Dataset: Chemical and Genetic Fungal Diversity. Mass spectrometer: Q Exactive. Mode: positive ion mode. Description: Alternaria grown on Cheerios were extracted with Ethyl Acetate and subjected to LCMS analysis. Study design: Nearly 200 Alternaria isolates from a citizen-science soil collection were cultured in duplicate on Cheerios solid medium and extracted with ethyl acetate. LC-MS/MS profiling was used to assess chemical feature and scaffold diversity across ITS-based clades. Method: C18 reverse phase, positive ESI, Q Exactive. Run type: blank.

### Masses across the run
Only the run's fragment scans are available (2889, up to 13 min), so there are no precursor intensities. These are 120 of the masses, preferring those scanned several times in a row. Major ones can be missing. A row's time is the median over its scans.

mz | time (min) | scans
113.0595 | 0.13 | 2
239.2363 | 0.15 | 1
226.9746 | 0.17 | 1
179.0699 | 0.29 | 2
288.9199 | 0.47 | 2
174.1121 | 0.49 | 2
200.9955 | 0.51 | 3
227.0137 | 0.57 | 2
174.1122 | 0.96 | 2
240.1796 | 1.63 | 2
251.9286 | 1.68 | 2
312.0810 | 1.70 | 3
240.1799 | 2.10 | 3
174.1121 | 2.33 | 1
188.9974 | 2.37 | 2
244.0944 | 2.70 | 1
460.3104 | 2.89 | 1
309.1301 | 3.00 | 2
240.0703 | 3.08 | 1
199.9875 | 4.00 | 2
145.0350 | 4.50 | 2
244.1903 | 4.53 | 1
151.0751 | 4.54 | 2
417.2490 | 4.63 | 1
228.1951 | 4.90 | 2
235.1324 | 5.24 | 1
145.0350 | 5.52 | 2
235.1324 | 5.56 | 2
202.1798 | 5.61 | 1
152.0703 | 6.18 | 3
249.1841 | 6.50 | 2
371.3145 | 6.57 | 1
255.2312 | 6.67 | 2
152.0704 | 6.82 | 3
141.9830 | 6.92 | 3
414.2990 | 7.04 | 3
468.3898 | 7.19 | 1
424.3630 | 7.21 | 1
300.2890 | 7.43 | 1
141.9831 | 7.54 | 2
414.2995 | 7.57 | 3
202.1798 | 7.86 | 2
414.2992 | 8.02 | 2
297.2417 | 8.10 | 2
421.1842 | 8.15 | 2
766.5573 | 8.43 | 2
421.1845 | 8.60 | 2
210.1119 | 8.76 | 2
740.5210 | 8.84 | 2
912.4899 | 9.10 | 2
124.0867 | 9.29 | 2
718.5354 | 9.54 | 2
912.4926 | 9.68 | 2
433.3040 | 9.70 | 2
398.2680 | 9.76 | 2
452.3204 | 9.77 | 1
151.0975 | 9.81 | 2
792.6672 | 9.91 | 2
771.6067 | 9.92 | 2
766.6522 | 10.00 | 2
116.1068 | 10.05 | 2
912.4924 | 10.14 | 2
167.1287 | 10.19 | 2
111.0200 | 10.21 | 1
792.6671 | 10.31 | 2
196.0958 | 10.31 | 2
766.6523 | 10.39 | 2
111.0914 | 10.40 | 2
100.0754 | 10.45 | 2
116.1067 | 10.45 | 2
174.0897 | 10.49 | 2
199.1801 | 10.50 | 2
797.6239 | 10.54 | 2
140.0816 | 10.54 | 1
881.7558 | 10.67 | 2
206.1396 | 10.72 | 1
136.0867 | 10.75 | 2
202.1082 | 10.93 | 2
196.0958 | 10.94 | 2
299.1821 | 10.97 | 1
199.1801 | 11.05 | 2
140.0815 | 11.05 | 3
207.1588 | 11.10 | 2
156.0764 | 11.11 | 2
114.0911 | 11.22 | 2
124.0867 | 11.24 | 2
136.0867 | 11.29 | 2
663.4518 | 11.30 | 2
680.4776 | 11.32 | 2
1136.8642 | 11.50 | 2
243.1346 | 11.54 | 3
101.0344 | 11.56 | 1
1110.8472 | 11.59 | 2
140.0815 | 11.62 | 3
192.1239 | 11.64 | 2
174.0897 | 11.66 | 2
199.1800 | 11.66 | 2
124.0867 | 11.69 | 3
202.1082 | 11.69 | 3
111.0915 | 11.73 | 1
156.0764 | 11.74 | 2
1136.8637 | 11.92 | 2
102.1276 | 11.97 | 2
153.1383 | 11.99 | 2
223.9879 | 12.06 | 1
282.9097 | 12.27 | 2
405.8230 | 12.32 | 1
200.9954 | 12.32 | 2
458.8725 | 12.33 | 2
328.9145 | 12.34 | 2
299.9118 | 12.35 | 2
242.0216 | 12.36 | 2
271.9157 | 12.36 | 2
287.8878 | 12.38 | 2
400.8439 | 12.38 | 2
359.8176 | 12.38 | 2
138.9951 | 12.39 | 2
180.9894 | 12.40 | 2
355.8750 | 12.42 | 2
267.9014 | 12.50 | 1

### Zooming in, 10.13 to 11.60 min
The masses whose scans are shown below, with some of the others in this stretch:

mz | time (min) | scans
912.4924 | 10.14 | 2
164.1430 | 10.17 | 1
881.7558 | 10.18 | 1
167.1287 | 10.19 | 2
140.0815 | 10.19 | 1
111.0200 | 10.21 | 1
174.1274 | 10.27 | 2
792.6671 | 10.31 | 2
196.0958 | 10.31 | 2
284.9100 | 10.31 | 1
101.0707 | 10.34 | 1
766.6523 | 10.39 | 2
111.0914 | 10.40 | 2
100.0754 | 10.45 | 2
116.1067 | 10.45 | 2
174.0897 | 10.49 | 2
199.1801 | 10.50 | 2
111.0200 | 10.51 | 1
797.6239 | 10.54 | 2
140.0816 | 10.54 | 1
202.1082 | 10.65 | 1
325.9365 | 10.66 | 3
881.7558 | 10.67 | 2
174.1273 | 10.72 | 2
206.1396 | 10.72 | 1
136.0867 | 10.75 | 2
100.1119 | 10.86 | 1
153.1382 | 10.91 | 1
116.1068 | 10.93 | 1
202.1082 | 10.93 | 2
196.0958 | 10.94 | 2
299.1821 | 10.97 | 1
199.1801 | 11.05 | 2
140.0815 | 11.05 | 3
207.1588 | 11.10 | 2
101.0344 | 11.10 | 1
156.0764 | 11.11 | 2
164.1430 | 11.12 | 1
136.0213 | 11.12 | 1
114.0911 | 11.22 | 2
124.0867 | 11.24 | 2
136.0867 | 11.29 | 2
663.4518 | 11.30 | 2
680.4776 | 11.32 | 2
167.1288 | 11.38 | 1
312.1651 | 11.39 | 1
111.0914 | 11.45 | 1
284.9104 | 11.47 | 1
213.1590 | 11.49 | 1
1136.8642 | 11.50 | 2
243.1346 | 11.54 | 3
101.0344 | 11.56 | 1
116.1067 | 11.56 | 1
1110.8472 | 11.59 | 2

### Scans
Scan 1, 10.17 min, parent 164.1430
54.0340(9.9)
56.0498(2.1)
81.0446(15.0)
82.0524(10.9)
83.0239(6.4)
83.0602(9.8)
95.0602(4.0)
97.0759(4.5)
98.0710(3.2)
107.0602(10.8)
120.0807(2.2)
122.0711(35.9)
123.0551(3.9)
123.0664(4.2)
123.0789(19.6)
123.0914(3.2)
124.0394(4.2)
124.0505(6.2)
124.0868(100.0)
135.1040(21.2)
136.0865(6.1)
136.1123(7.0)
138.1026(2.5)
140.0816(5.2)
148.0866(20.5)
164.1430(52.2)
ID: Ion formula probably C11H18N+. Some main peaks are unassigned, so the spectrum may be mixed.

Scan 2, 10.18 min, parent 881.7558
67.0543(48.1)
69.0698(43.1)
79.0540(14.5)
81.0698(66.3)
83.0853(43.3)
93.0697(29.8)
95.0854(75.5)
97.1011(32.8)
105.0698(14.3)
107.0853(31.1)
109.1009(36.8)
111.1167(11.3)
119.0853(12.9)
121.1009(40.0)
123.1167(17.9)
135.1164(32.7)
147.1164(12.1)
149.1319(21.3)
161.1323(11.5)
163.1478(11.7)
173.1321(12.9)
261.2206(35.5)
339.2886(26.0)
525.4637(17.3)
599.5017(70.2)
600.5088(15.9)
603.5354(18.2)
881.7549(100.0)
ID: Composition C55H102NaO6+; not identified further. Confidence 0.92. Class: Glycerolipids. A better scan would help confirm this.
Peak assignments:
  881.7549 precursor
  603.5354 C39H71O4+
  339.2886 C21H39O3+
  261.2206 C18H29O+
  173.1321 C13H17+
  163.1478 C12H19+
  161.1323 C12H17+
  149.1319 C11H17+
  147.1164 C11H15+
  135.1164 C10H15+
  123.1167 C9H15+
  121.1009 C9H13+
  119.0853 C9H11+
  111.1167 C8H15+
  109.1009 C8H13+
  107.0853 C8H11+
  105.0698 C8H9+
  97.1011 C7H13+
  95.0854 C7H11+
  93.0697 C7H9+
  83.0853 C6H11+
  81.0698 C6H9+
  79.0540 C6H7+
  69.0698 C5H9+
  67.0543 C5H7+

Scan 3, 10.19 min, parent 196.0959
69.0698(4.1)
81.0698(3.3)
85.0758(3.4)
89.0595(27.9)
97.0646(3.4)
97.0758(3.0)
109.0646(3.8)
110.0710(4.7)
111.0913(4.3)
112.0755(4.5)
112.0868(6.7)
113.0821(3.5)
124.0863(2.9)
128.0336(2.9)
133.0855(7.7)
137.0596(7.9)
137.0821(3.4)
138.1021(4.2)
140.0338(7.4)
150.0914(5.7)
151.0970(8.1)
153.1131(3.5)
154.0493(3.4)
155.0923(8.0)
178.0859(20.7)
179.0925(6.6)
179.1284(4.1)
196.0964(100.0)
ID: Ion formula probably C10H14NO3+. Confidence 0.59.
Peak assignments:
  196.0964 precursor
  178.0859 C10H12NO2+ loss of H2O
  154.0493 C7H8NO3+ loss of C3H6
  150.0914 C9H12NO+ loss of CH2O2
  140.0338 C6H6NO3+ loss of C4H8
  137.0596 C8H9O2+ loss of C2H5NO
  128.0336 C5H6NO3+ loss of C5H8
  112.0755 C6H10NO+ loss of C4H4O2
  109.0646 C7H9O+ loss of C3H5NO2
  97.0646 C6H9O+ loss of C4H5NO2
  89.0595 C4H9O2+
  81.0698 C6H9+
  69.0698 C5H9+

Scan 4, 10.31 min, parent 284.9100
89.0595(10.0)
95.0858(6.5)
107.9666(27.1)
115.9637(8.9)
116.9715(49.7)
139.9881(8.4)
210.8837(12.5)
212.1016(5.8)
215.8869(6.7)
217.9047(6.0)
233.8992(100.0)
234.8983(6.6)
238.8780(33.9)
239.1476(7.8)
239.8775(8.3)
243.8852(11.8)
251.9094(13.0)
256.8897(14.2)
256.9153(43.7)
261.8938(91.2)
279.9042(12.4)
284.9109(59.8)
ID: Reads as inorganic or metal-containing ion. Confidence 0.80.

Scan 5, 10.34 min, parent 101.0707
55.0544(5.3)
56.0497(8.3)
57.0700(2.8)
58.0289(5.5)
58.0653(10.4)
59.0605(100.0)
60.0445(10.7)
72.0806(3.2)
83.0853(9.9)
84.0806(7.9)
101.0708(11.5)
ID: C4H9N2O+; most likely C4H8N2O as [M+H]+. No structure assigned. Confidence 0.90. Class: Carboxylic acids and derivatives.
Peak assignments:
  101.0708 precursor
  60.0445 C2H6NO+ loss of C2H3N
  59.0605 C2H7N2+ loss of C2H2O
  58.0653 C3H8N+ loss of HNCO
  58.0289 C2H4NO+ loss of C2H5N
  56.0497 C3H6N+ loss of CH3NO
Candidates for C4H8N2O [M+H]+, with the chance of each:
  CC(=O)N(C)C=N (in silico) (0.20)
  none of these (0.80)

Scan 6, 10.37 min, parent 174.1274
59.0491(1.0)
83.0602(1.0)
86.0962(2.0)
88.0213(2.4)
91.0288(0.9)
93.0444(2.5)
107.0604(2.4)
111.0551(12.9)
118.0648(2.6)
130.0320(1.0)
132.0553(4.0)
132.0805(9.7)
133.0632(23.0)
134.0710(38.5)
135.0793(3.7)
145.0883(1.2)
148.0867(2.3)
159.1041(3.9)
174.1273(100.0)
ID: Ion formula probably C12H16N+. This spectrum alone may not be enough to confirm it.

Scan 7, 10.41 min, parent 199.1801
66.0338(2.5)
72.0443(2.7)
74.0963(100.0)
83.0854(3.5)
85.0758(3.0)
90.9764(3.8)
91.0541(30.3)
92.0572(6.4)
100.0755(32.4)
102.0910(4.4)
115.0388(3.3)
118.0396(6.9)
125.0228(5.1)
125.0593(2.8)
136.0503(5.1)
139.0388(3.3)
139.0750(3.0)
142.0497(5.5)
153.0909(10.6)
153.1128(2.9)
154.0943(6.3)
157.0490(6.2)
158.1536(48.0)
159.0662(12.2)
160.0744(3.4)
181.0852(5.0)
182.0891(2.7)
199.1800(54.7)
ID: Ion formula probably C11H23N2O+. Another ion of the same compound would help confirm this. Confidence 0.68.
Peak assignments:
  199.1800 precursor
  158.1536 C9H20NO+ loss of C2H3N
  102.0910 C5H12NO+ loss of C6H11N
  100.0755 C5H10NO+ loss of C6H13N
  91.0541 C7H7+
  74.0963 C4H12N+

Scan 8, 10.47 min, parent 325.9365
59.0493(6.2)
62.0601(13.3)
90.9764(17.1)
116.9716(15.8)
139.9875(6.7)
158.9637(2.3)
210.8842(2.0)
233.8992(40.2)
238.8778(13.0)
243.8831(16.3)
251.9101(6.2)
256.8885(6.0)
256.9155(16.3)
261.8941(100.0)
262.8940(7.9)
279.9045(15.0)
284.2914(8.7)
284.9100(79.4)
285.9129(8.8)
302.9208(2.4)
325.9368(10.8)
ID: Reads as inorganic or metal-containing ion. Confidence 0.80.

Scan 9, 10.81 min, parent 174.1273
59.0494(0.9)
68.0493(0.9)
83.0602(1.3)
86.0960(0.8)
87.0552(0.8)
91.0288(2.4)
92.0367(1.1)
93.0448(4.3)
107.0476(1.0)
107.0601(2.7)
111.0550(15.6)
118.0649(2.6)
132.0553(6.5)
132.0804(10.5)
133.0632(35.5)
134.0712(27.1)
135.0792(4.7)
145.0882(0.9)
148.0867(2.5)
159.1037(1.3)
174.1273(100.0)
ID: Ion formula probably C12H16N+. This spectrum alone may not be enough to confirm it.

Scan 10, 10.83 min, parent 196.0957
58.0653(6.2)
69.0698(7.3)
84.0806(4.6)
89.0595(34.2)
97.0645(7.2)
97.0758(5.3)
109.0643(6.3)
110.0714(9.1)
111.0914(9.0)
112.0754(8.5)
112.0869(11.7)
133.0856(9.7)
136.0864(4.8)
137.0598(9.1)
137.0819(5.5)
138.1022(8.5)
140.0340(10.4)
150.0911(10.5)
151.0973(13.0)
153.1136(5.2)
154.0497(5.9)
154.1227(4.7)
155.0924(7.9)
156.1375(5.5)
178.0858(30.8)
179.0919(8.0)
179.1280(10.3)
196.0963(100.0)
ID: Ion formula probably C10H14NO3+. Confidence 0.59.
Peak assignments:
  196.0963 precursor
  178.0858 C10H12NO2+ loss of H2O
  154.0497 C7H8NO3+ loss of C3H6
  150.0911 C9H12NO+ loss of CH2O2
  140.0340 C6H6NO3+ loss of C4H8
  137.0598 C8H9O2+ loss of C2H5NO
  112.0754 C6H10NO+ loss of C4H4O2
  109.0643 C7H9O+ loss of C3H5NO2
  97.0645 C6H9O+ loss of C4H5NO2
  89.0595 C4H9O2+
  84.0806 C5H10N+
  69.0698 C5H9+
  58.0653 C3H8N+

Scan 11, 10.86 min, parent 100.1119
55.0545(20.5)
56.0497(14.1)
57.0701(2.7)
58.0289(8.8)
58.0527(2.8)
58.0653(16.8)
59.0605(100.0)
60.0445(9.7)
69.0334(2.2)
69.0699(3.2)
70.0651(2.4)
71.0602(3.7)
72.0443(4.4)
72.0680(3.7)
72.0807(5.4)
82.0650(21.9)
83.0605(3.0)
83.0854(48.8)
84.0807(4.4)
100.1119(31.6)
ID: C6H14N+; most likely C6H13N as [M+H]+. No structure assigned.

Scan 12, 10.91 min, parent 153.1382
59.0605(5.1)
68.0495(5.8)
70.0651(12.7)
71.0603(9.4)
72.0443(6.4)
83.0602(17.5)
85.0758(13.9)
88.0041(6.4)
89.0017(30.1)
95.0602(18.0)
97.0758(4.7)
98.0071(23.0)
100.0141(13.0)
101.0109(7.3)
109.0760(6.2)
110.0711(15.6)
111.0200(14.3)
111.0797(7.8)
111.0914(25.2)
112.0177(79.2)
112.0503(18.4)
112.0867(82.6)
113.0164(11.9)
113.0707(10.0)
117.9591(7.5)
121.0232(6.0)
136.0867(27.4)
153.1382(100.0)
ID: Composition C9H17N2+; not identified further. Another ion of the same compound would help confirm this. Some main peaks are unassigned, so the spectrum may be mixed.

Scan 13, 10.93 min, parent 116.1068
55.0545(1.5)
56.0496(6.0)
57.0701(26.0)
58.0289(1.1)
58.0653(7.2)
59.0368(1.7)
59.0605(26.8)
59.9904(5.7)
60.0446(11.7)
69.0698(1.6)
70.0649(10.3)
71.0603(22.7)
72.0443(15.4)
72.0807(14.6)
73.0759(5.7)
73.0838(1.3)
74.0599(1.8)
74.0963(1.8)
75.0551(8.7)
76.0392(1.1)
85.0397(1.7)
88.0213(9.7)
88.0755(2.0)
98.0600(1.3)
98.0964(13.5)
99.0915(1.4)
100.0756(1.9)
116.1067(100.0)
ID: Composition C6H14NO+; not identified further. Confidence 1.00.
Peak assignments:
  116.1067 precursor
  100.0756 C5H10NO+ loss of CH4
  98.0964 C6H12N+ loss of H2O
  88.0755 C4H10NO+ loss of C2H4
  74.0963 C4H12N+ loss of C2H2O
  74.0599 C3H8NO+ loss of C3H6
  72.0807 C4H10N+ loss of C2H4O
  72.0443 C3H6NO+ loss of C3H8
  70.0649 C4H8N+ loss of C2H6O
  69.0698 C5H9+ loss of CH5NO
  60.0446 C2H6NO+ loss of C4H8
  58.0653 C3H8N+ loss of C3H6O
  57.0701 C4H9+ loss of C2H5NO
  56.0496 C3H6N+ loss of C3H8O
  55.0545 C4H7+ loss of C2H7NO

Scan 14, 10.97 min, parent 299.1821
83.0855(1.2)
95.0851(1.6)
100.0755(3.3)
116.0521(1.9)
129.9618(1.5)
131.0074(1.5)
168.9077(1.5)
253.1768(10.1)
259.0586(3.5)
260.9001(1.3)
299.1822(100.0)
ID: Composition C14H28NaO5+; not identified further. Another ion of the same compound would help confirm this.

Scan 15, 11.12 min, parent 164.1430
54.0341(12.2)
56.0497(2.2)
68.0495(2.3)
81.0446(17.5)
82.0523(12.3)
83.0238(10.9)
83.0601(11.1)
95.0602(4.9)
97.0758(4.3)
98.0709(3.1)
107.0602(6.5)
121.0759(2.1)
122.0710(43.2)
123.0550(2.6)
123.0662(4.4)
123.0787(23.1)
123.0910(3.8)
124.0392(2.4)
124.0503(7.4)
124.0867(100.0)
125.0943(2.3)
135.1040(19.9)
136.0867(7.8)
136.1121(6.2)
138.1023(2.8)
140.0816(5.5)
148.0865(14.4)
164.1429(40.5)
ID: Ion formula probably C11H18N+. Some main peaks are unassigned, so the spectrum may be mixed.

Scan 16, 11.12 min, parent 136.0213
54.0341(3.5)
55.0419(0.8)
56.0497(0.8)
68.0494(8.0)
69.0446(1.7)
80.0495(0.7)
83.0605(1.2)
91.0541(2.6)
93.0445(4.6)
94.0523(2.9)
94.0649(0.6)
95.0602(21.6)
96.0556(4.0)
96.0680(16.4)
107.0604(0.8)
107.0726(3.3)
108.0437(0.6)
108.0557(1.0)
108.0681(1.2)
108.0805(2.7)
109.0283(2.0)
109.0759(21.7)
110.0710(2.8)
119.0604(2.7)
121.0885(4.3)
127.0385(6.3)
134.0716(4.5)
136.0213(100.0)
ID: Ion formula probably C7H6NS+. This spectrum alone may not be enough to confirm it.

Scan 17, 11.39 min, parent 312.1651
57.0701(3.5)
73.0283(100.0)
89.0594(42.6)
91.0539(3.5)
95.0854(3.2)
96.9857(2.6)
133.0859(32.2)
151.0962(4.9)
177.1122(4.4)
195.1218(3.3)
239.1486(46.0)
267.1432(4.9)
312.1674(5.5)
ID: C12H26NO8+; most likely C12H22O8 as [M+NH4]+. No structure assigned. Confidence 0.74. Class: Carboxylic acids and derivatives.
Peak assignments:
  312.1674 precursor
  267.1432 C11H23O7+ loss of CH3NO
  239.1486 C10H23O6+ loss of C2H3NO2
  177.1122 C8H17O4+
  151.0962 C6H15O4+
  133.0859 C6H13O3+
  89.0594 C4H9O2+
  73.0283 C3H5O2+
Candidates for C12H22O8 [M+NH4]+, with the chance of each:
  O=COCCOCCOCCOCCOCCOC=O (in silico) (0.18)
  none of these (0.82)

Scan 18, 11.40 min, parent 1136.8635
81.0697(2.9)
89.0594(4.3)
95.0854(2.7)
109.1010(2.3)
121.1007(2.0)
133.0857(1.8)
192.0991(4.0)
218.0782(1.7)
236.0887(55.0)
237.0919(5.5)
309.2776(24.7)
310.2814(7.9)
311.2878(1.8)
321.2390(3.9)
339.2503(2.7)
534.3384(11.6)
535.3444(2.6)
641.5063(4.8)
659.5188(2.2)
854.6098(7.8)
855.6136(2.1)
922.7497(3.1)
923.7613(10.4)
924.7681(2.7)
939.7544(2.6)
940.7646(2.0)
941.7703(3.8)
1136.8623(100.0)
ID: Low-mass fragments fit 89.0594 C4H9O2+, 81.0697 C6H9+.

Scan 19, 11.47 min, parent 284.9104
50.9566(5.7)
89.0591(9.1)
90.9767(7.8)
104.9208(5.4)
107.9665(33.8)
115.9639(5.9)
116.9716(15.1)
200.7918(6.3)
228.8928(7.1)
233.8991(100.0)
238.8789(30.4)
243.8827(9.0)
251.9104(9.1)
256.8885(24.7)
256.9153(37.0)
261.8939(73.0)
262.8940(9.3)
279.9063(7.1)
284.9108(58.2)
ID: Reads as inorganic or metal-containing ion. Confidence 0.80.

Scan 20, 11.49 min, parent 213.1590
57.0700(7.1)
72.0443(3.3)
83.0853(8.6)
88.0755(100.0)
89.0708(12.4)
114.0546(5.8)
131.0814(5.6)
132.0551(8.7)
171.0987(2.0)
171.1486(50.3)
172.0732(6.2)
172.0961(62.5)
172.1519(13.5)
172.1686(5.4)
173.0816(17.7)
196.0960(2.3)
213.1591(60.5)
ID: C11H21N2O2+; most likely C11H20N2O2 as [M+H]+. No structure assigned. Confidence 0.93.
Peak assignments:
  213.1591 precursor
  171.1486 C9H19N2O+ loss of C2H2O
  131.0814 C5H11N2O2+ loss of C6H10
  114.0546 C5H8NO2+ loss of C6H13N
  89.0708 C3H9N2O+
  88.0755 C4H10NO+
  83.0853 C6H11+
  57.0700 C4H9+

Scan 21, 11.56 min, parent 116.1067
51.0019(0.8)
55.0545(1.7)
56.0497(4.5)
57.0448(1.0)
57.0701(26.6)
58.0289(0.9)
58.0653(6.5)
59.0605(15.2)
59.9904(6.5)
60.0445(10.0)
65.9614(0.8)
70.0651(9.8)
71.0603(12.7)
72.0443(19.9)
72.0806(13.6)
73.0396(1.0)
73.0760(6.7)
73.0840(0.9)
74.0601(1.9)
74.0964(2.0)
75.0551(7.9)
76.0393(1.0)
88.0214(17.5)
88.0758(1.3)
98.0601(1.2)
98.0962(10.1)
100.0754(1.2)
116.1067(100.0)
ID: Composition C6H14NO+; not identified further. Confidence 1.00.
Peak assignments:
  116.1067 precursor
  100.0754 C5H10NO+ loss of CH4
  98.0962 C6H12N+ loss of H2O
  88.0758 C4H10NO+ loss of C2H4
  74.0964 C4H12N+ loss of C2H2O
  74.0601 C3H8NO+ loss of C3H6
  72.0806 C4H10N+ loss of C2H4O
  72.0443 C3H6NO+ loss of C3H8
  70.0651 C4H8N+ loss of C2H6O
  60.0445 C2H6NO+ loss of C4H8
  58.0653 C3H8N+ loss of C3H6O
  57.0701 C4H9+ loss of C2H5NO
  56.0497 C3H6N+ loss of C3H8O
  55.0545 C4H7+ loss of C2H7NO

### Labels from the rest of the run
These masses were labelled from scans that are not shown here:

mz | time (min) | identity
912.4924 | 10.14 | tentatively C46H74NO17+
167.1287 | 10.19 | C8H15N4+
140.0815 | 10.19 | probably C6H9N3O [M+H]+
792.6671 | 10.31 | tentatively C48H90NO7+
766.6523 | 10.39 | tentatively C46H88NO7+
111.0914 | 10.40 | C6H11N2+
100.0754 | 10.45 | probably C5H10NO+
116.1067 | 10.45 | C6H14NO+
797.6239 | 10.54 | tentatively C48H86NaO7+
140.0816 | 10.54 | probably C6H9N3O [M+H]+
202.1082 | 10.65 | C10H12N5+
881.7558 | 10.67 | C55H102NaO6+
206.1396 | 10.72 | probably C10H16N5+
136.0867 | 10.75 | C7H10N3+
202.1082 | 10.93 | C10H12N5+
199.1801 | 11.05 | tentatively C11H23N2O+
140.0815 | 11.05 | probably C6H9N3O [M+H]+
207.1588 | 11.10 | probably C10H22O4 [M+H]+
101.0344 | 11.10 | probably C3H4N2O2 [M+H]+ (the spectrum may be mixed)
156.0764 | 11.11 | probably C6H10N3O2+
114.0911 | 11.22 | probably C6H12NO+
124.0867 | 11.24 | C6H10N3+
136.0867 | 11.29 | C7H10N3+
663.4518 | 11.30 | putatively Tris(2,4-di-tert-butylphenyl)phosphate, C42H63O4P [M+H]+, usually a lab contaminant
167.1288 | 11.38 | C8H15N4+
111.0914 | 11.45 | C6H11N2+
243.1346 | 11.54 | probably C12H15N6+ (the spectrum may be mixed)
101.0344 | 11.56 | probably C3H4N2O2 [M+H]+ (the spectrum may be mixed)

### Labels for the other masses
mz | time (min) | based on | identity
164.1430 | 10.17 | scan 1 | tentatively C11H18N+ (the spectrum may be mixed)
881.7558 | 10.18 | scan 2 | probably C55H102NaO6+
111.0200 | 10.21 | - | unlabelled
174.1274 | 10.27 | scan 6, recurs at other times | tentatively C12H16N+ (perhaps background, or a peak's tail)
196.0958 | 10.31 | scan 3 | tentatively C10H14NO3+
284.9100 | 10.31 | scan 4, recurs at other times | probably an inorganic or metal-containing ion (perhaps background, or a peak's tail)
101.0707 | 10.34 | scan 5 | probably C4H8N2O [M+H]+
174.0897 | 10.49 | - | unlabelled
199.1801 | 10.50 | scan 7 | tentatively C11H23N2O+
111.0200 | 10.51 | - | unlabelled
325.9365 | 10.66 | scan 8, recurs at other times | probably an inorganic or metal-containing ion (perhaps background, or a peak's tail)
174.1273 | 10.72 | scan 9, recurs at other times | tentatively C12H16N+ (perhaps background, or a peak's tail)
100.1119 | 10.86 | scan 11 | probably C6H13N [M+H]+
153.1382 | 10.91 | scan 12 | probably C9H17N2+ (the spectrum may be mixed)
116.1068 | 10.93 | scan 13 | C6H14NO+
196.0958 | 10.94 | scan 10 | tentatively C10H14NO3+
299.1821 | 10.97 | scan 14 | probably C14H28NaO5+
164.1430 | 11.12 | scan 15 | tentatively C11H18N+ (the spectrum may be mixed)
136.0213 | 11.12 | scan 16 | tentatively C7H6NS+
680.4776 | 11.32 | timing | probably [M+NH4]+ of the molecule that gives 663.4518 (putatively Tris(2,4-di-tert-butylphenyl)phosphate), usually a lab contaminant
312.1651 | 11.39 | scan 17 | probably C12H22O8 [M+NH4]+
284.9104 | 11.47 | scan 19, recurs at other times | probably an inorganic or metal-containing ion (perhaps background, or a peak's tail)
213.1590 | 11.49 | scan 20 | probably C11H20N2O2 [M+H]+
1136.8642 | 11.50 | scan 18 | unlabelled
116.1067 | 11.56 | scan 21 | C6H14NO+
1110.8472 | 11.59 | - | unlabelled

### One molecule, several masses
- At 11.30 min, 2 masses probably come from one molecule, putatively Tris(2,4-di-tert-butylphenyl)phosphate (C42H63O4P), usually a lab contaminant: 663.4518 [M+H]+ and 680.4776 [M+NH4]+.